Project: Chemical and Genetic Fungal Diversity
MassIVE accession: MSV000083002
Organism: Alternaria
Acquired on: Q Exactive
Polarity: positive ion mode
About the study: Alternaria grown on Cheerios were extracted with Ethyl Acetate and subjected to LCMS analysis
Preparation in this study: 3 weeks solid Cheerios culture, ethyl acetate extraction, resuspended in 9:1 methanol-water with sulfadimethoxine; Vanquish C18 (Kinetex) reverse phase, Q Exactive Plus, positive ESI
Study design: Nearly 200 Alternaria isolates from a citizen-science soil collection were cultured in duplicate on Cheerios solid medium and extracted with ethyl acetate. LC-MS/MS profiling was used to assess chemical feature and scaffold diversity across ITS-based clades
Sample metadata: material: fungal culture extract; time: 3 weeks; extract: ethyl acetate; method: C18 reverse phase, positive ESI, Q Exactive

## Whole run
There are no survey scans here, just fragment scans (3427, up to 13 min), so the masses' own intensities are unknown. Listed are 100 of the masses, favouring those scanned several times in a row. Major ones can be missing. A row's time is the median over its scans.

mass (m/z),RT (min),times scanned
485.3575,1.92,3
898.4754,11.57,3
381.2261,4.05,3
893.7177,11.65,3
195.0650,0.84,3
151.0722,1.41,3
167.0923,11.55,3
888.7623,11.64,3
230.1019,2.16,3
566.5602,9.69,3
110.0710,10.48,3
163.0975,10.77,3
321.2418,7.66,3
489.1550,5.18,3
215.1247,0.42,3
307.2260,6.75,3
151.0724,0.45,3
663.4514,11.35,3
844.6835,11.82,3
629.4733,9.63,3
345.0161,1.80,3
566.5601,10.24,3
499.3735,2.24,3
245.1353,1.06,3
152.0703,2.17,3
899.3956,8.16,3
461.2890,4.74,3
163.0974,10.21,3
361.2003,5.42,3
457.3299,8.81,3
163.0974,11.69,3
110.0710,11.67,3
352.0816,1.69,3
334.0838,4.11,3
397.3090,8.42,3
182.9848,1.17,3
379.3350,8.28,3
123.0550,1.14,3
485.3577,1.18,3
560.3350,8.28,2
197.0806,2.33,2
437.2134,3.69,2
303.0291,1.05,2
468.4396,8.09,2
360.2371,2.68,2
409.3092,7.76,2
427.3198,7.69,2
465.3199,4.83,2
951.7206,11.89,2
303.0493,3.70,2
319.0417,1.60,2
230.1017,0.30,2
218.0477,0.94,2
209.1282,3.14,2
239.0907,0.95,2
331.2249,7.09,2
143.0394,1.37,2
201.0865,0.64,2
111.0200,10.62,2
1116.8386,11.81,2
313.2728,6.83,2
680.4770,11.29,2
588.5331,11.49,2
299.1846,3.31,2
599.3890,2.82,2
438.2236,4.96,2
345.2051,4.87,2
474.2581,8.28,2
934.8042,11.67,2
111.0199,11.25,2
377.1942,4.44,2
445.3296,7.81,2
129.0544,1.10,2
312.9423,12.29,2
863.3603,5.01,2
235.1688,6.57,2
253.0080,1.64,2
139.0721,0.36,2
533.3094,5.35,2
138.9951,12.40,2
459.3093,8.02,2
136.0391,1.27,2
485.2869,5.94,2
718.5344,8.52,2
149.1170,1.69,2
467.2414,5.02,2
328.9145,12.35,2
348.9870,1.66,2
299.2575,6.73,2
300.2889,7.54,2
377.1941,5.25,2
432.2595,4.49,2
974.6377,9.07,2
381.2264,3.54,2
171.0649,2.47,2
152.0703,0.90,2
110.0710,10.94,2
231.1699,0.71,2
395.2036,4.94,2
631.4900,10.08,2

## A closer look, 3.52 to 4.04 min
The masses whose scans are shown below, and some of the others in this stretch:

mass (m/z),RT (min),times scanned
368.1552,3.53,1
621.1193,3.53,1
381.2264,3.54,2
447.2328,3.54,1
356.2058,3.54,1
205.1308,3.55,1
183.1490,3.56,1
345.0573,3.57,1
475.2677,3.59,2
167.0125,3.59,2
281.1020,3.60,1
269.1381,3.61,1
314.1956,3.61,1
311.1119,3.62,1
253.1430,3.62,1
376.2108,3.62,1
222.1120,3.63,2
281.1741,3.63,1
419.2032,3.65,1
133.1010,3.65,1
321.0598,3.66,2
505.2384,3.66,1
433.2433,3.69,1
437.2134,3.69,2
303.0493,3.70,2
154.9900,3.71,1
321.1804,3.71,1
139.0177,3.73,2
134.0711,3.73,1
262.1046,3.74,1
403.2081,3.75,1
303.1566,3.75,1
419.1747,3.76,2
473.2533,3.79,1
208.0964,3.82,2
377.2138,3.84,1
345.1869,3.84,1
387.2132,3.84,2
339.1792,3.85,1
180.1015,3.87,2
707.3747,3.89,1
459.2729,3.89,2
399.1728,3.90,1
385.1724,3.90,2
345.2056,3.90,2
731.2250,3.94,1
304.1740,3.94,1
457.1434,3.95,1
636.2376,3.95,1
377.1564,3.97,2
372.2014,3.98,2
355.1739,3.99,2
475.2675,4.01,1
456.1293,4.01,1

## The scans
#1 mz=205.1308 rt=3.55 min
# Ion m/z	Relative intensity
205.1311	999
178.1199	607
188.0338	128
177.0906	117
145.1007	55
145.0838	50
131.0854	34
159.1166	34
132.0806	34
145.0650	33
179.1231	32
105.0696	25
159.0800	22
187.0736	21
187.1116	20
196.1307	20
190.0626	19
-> Best ion formula, uncertain: C10H18N2NaO+. This scan alone may not settle the call.
Peak formulas, by exact mass:
105.0696 = C8H9+
131.0854 = C10H11+
132.0806 = C9H10N+
178.1199 = C9H17NNaO+ (loss of HCN)
205.1311 = precursor

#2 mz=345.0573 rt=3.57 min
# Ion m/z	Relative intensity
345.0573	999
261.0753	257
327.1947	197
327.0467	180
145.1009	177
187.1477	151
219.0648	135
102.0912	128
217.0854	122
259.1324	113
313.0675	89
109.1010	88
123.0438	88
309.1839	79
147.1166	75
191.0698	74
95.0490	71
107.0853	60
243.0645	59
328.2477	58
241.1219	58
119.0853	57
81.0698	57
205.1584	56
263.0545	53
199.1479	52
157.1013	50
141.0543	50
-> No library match. Formula: undetermined. Precursor loses H2O to 327.0467. By mass alone: 141.0543 C7H9O3+, 123.0438 C7H7O2+, 119.0853 C9H11+, 109.1010 C8H13+, 107.0853 C8H11+, 102.0912 C5H12NO+, 95.0490 C6H7O+, 81.0698 C6H9+.

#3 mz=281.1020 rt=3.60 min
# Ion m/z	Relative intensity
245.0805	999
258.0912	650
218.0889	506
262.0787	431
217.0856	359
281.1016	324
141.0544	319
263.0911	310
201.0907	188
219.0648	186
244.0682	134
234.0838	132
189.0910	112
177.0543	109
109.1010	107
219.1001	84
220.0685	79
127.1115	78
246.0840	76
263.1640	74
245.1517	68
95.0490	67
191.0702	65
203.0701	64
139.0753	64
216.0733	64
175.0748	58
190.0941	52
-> Best ion formula, uncertain: C14H17O6+.
Peak formulas, by exact mass:
95.0490 = C6H7O+ (loss of C8H10O5)
109.1010 = C8H13+ (loss of C6H4O6)
139.0753 = C8H11O2+ (loss of C6H6O4)
141.0544 = C7H9O3+ (loss of C7H8O3)
175.0748 = C11H11O2+ (loss of C3H6O4)
177.0543 = C10H9O3+ (loss of C4H8O3)
189.0910 = C12H13O2+ (loss of C2H4O4)
191.0702 = C11H11O3+ (loss of C3H6O3)
201.0907 = C13H13O2+ (loss of CH4O4)
203.0701 = C12H11O3+ (loss of C2H6O3)
217.0856 = C13H13O3+ (loss of CH2O2 + H2O)
219.0648 = C12H11O4+ (loss of C2H6O2)
245.0805 = C14H13O4+ (loss of 2 H2O)
263.0911 = C14H15O5+ (loss of H2O)
281.1016 = precursor

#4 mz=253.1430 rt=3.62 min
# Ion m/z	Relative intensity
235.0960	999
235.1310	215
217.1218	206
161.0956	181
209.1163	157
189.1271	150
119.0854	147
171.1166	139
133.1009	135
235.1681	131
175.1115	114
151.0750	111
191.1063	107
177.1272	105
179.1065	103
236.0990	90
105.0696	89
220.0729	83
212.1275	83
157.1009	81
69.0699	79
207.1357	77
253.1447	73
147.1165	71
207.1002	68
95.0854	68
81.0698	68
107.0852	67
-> The ion is C14H21O4+.
Peak formulas, by exact mass:
69.0699 = C5H9+ (loss of C9H12O4)
81.0698 = C6H9+ (loss of C8H12O4)
95.0854 = C7H11+ (loss of C7H10O4)
105.0696 = C8H9+ (loss of C6H12O4)
107.0852 = C8H11+ (loss of C6H10O4)
119.0854 = C9H11+ (loss of C5H10O4)
133.1009 = C10H13+ (loss of C4H8O4)
147.1165 = C11H15+ (loss of C3H6O4)
151.0750 = C9H11O2+ (loss of C5H10O2)
157.1009 = C12H13+
161.0956 = C11H13O+ (loss of C3H8O3)
171.1166 = C13H15+
175.1115 = C12H15O+ (loss of C2H6O3)
177.1272 = C12H17O+ (loss of C2H4O3)
179.1065 = C11H15O2+ (loss of C3H6O2)
189.1271 = C13H17O+ (loss of CH2O2 + H2O)
191.1063 = C12H15O2+ (loss of C2H6O2)
207.1002 = C12H15O3+ (loss of C2H6O)
209.1163 = C12H17O3+ (loss of C2H4O)
217.1218 = C14H17O2+ (loss of 2 H2O)
253.1447 = precursor
Ranked candidates for C14H20O4 [M+H]+:
CC1C(=O)OC2C1CCC1(C)COC(=O)C(C)C21 (0.19)
none of these (0.81)

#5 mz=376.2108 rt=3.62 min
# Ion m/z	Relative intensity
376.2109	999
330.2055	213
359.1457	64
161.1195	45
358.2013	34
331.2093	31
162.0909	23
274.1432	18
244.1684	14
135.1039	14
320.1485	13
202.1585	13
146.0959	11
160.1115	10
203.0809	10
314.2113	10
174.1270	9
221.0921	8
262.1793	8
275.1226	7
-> Best ion formula, uncertain: C21H30NO5+.
Peak formulas, by exact mass:
146.0959 = C10H12N+
160.1115 = C11H14N+
161.1195 = C11H15N+•
162.0909 = C10H12NO+
174.1270 = C12H16N+
202.1585 = C14H20N+ (loss of C7H10O5)
244.1684 = C16H22NO+ (loss of C5H8O4)
274.1432 = C16H20NO3+ (loss of C5H10O2)
314.2113 = C20H28NO2+ (loss of CH2O3)
320.1485 = C17H22NO5+ (loss of C4H8)
330.2055 = C20H28NO3+ (loss of CH2O2)
358.2013 = C21H28NO4+ (loss of H2O)
376.2109 = precursor
Ranked candidates for C21H29NO5 [M+H]+:
CCC1C2C(CCCN3C(C4CCC(=O)O4)CCC23)OC12C=C(C)C(=O)O2 (0.20)
none of these (0.80)

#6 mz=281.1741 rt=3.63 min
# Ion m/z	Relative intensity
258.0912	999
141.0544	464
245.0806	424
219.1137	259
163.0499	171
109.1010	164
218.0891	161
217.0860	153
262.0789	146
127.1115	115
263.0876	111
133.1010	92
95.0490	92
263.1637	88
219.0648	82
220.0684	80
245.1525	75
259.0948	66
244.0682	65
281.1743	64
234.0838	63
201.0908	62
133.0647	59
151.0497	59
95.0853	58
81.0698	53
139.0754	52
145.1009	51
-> C16H25O4+; most likely C16H24O4 as [M+H]+. No structure assigned. Some main peaks are unassigned, so the spectrum may be mixed.

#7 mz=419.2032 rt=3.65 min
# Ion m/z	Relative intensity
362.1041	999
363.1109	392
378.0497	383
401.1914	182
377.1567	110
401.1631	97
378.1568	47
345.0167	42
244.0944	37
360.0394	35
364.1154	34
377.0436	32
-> The ion is C21H32NaO7+. This scan alone may not settle the call.

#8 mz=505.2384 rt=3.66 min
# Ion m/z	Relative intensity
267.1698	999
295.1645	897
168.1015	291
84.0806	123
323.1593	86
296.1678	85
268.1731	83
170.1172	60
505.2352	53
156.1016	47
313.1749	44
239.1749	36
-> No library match. Ranked ion formulas (unconfirmed): C23H41N2O6S2+, score 0.78. If right, neutral C23H40N2O6S2, [M+H]+. If C23H41N2O6S2+: assigned product ions: 295.1645 C15H23N2O4+, 267.1698 C14H23N2O3+, 170.1172 C9H16NO2+, 168.1015 C9H14NO2+, 156.1016 C8H14NO2+, 84.0806 C5H10N+.

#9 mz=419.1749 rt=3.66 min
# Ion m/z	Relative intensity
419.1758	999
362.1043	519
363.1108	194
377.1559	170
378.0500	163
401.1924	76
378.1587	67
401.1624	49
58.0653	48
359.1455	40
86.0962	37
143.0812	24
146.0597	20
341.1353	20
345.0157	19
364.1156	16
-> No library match. Formula: undetermined. By mass alone: 86.0962 C5H12N+, 58.0653 C3H8N+.

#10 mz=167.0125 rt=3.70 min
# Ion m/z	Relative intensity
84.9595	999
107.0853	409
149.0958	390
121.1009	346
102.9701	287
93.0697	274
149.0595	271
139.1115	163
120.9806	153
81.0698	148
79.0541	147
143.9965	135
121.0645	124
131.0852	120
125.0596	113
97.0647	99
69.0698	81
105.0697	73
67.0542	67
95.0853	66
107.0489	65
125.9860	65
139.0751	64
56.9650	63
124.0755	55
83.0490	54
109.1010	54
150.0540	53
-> Reads as inorganic or metal-containing ion. This scan alone may not settle the call.

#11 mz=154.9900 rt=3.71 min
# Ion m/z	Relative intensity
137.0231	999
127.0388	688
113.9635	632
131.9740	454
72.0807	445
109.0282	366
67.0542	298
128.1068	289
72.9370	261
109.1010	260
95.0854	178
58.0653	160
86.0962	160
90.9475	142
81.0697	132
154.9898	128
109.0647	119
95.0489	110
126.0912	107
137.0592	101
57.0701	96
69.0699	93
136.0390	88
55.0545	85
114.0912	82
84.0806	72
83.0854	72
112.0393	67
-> Probably not a sample metabolite as such: iron adduct ion, FeC4H7N2O+.

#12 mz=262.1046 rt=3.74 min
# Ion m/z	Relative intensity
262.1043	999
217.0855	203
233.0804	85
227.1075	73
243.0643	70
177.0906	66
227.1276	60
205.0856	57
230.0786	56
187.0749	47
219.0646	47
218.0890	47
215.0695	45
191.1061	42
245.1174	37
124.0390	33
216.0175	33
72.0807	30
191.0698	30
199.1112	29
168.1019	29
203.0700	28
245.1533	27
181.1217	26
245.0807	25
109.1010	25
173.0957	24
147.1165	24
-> Best ion formula, uncertain: C12H17NNaO4+. This scan alone may not settle the call.

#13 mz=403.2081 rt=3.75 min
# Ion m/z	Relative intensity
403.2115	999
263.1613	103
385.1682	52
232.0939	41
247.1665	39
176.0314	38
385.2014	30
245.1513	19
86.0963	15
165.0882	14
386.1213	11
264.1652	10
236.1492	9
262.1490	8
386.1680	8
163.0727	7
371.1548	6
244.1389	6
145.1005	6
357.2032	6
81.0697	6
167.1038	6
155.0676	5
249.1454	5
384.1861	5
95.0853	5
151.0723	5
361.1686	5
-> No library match. Formula: undetermined. By mass alone: 145.1005 C11H13+, 95.0853 C7H11+, 86.0963 C5H12N+, 81.0697 C6H9+.

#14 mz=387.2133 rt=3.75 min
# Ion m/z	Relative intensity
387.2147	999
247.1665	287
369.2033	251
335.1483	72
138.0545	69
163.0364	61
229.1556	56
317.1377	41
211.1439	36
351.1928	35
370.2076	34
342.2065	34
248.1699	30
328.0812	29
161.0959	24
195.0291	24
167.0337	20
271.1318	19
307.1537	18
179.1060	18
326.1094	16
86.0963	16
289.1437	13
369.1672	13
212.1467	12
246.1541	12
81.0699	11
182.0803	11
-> C21H32NaO5+; most likely C21H32O5 as [M+Na]+. No structure assigned.
Peak formulas, by exact mass:
161.0959 = C11H13O+
163.0364 = C7H8NaO3+
167.0337 = C8H7O4+
179.1060 = C11H15O2+
195.0291 = C9H7O5+ (loss of C12H25Na)
229.1556 = C14H22NaO+ (loss of C7H10O4)
247.1665 = C14H24NaO2+ (loss of C7H8O3)
289.1437 = C17H21O4+
307.1537 = C17H23O5+ (loss of C4H9Na)
369.2033 = C21H30NaO4+ (loss of H2O)
387.2147 = precursor
Ranked candidates for C21H32O5 [M+Na]+:
BCA 2, CC(=CCCC(C)C1=CCC(C)(O)C1CC1=C(O)C(O)CCC1=O)CO (0.07)
Talarolutin B, CC1CC(=O)C2=C(O1)OC1(C)CCC3C(C)(C)C(O)CC(O)C3(C)C1C2 (0.07)
Tricycloalternarene 6a, CC(CCC(O)C(C)(C)O)C1=CCC2(C)OC3=C(CC12)C(=O)CCC3O (0.04)
none of these (0.82)

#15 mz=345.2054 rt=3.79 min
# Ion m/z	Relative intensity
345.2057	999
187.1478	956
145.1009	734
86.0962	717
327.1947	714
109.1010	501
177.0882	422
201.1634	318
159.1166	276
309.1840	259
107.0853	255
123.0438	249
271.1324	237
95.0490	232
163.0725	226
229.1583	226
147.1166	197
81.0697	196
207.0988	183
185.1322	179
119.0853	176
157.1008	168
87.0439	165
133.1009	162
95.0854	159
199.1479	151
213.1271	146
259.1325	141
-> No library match. Formula: undetermined. Precursor loses H2O to 327.1947, 2 H2O to 309.1840, C6H10O4 to 199.1479. By mass alone: 159.1166 C12H15+, 157.1008 C12H13+, 147.1166 C11H15+, 145.1009 C11H13+, 133.1009 C10H13+, 123.0438 C7H7O2+, 119.0853 C9H11+, 109.1010 C8H13+, 107.0853 C8H11+, 95.0854 C7H11+, 95.0490 C6H7O+, 87.0439 C4H7O2+, 86.0962 C5H12N+, 81.0697 C6H9+. Often a marker: 86.0962 (leucine or isoleucine immonium); isomers are possible.

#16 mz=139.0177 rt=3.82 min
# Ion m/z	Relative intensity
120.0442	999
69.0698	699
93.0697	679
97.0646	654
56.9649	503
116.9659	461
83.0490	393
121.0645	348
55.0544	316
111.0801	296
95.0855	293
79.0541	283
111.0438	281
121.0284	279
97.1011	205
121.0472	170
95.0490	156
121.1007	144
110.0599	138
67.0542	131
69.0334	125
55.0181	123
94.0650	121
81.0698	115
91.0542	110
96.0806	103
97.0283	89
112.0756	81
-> Probably not a sample metabolite as such: calcium adduct ion, CaC4H7N2O+. This scan alone may not settle the call.

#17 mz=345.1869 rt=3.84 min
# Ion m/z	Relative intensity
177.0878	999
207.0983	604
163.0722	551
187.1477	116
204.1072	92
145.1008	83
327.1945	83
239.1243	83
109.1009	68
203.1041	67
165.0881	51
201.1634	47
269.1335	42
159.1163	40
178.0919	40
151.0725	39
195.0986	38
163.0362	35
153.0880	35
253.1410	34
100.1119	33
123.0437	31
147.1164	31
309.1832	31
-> Best ion formula, uncertain: C15H30NaO7+. This ion alone may not settle the call.
Peak formulas, by exact mass:
109.1009 = C8H13+
145.1008 = C11H13+
165.0881 = C8H14NaO2+ (loss of C7H16O5)
187.1477 = C14H19+
239.1243 = C11H20NaO4+ (loss of C4H10O3)

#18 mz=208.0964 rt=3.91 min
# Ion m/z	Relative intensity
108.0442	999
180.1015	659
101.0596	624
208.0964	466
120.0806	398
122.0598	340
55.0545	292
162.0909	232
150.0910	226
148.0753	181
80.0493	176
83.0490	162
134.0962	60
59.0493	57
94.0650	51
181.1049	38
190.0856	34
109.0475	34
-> The ion is C11H14NO3+.
Peak formulas, by exact mass:
55.0545 = C4H7+ (loss of C7H7NO3)
59.0493 = C3H7O+ (loss of C8H7NO2)
80.0493 = C5H6N+ (loss of C6H8O3)
83.0490 = C5H7O+ (loss of C6H7NO2)
94.0650 = C6H8N+ (loss of C5H6O3)
101.0596 = C5H9O2+ (loss of C6H5NO)
108.0442 = C6H6NO+ (loss of C5H8O2)
120.0806 = C8H10N+ (loss of C3H4O3)
122.0598 = C7H8NO+ (loss of C4H6O2)
134.0962 = C9H12N+ (loss of C2H2O3)
148.0753 = C9H10NO+ (loss of C2H4O2)
150.0910 = C9H12NO+ (loss of C2H2O2)
162.0909 = C10H12NO+ (loss of CH2O2)
180.1015 = C10H14NO2+ (loss of CO)
208.0964 = precursor
Ranked candidates:
5-[2-formyl-5-(hydroxymethyl)pyrrol-1-yl]pentanoic acid, O=Cc1ccc(CO)n1CCCCC(=O)O as [M+H-H2O]+ (in silico) (0.06)
CC(C)C1C(=O)OCc2ccc(C=O)n21 as [M+H]+ (0.06)
CC(CC(=O)O)Cn1c(C=O)ccc1CO as [M+H-H2O]+ (in silico) (0.03)
none of these (0.85)

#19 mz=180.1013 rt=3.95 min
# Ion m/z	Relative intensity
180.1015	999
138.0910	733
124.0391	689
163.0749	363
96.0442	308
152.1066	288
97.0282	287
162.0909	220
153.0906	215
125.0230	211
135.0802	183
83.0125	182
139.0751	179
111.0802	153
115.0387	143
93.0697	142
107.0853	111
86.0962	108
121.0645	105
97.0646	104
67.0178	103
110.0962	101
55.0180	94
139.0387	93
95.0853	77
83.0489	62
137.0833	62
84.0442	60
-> Best ion formula, uncertain: C10H14NO2+.
Peak formulas, by exact mass:
55.0180 = C3H3O+ (loss of C7H11NO)
67.0178 = C4H3O+ (loss of C6H11NO)
83.0125 = C4H3O2+ (loss of C6H11N)
83.0489 = C5H7O+ (loss of C5H7NO)
84.0442 = C4H6NO+ (loss of C6H8O)
93.0697 = C7H9+ (loss of C3H5NO2)
95.0853 = C7H11+ (loss of C3H3NO2)
96.0442 = C5H6NO+ (loss of C5H8O)
97.0282 = C5H5O2+ (loss of C5H9N)
97.0646 = C6H9O+ (loss of C4H5NO)
107.0853 = C8H11+ (loss of C2H3NO2)
110.0962 = C7H12N+ (loss of C3H2O2)
111.0802 = C7H11O+ (loss of C3H3NO)
121.0645 = C8H9O+ (loss of C2H5NO)
124.0391 = C6H6NO2+ (loss of C4H8)
135.0802 = C9H11O+ (loss of CH3NO)
138.0910 = C8H12NO+ (loss of C2H2O)
139.0751 = C8H11O2+ (loss of C2H3N)
152.1066 = C9H14NO+ (loss of CO)
153.0906 = C9H13O2+ (loss of HCN)
162.0909 = C10H12NO+ (loss of H2O)
163.0749 = C10H11O2+ (loss of NH3)
180.1015 = precursor

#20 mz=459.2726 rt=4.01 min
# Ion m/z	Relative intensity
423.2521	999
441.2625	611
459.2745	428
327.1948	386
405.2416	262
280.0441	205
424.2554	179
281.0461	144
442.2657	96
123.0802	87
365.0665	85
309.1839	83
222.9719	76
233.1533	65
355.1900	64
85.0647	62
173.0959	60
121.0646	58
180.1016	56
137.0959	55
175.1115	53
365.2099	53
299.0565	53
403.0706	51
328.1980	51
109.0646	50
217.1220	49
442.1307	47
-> The ion is C27H39O6+.
Peak formulas, by exact mass:
85.0647 = C5H9O+
109.0646 = C7H9O+
121.0646 = C8H9O+
123.0802 = C8H11O+
137.0959 = C9H13O+
173.0959 = C12H13O+
175.1115 = C12H15O+
217.1220 = C14H17O2+
233.1533 = C15H21O2+
309.1839 = C21H25O2+ (loss of C6H14O4)
327.1948 = C21H27O3+ (loss of C6H12O3)
355.1900 = C22H27O4+ (loss of C5H12O2)
365.2099 = C24H29O3+
405.2416 = C27H33O3+ (loss of 3 H2O)
423.2521 = C27H35O4+ (loss of 2 H2O)
441.2625 = C27H37O5+ (loss of H2O)
459.2745 = precursor

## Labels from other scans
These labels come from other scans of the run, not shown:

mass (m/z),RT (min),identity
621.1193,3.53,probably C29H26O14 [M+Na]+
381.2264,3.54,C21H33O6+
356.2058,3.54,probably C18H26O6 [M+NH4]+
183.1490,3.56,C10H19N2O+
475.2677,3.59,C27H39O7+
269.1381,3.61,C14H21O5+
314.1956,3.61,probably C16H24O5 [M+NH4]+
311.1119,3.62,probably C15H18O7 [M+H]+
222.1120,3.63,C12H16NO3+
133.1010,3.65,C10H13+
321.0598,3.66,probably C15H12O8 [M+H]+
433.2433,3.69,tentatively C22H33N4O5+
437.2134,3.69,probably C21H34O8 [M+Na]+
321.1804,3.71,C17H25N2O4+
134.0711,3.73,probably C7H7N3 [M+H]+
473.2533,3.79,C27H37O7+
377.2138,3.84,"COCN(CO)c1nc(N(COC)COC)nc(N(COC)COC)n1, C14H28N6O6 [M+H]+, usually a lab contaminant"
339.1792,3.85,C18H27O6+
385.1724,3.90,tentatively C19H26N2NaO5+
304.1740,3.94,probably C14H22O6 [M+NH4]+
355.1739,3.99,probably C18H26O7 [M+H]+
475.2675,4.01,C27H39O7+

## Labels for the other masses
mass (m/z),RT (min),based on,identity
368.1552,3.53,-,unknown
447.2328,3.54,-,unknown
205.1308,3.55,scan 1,tentatively C10H18N2NaO+
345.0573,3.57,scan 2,unknown
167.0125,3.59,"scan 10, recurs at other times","probably an inorganic or metal-containing ion (perhaps background, or a peak's tail)"
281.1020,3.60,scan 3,tentatively C14H17O6+
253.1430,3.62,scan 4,C14H21O4+
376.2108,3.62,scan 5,tentatively C21H30NO5+
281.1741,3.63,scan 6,probably C16H24O4 [M+H]+ (the spectrum may be mixed)
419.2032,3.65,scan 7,probably C21H32NaO7+
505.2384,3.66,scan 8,unknown
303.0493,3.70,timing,probably [M+H-H2O]+ of the molecule that gives 321.0598 (C15H12O8)
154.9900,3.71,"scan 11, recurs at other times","probably an iron adduct ion (perhaps background, or a peak's tail)"
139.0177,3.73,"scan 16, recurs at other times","probably a calcium adduct ion (perhaps background, or a peak's tail)"
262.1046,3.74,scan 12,tentatively C12H17NNaO4+
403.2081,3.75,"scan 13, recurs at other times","unknown (perhaps background, or a peak's tail)"
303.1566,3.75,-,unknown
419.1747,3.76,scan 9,unknown
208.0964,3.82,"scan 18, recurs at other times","C11H14NO3+ (perhaps background, or a peak's tail)"
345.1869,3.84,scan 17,tentatively C15H30NaO7+
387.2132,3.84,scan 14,probably C21H32O5 [M+Na]+
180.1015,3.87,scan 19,tentatively C10H14NO2+
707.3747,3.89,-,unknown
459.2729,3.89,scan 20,C27H39O6+
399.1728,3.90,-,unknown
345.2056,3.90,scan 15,unknown
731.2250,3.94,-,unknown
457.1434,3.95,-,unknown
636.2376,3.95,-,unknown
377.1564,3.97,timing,probably [M+Na]+ of the molecule that gives 355.1739 (C18H26O7)
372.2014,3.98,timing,probably [M+NH4]+ of the molecule that gives 355.1739 (C18H26O7)
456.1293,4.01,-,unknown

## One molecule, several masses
- At 3.66 min, 2 masses probably come from one molecule, C15H12O8: 321.0598 [M+H]+ and 303.0493 [M+H-H2O]+.
- At 3.99 min, 3 masses probably come from one molecule, C18H26O7: 355.1739 [M+H]+, 377.1564 [M+Na]+ and 372.2014 [M+NH4]+.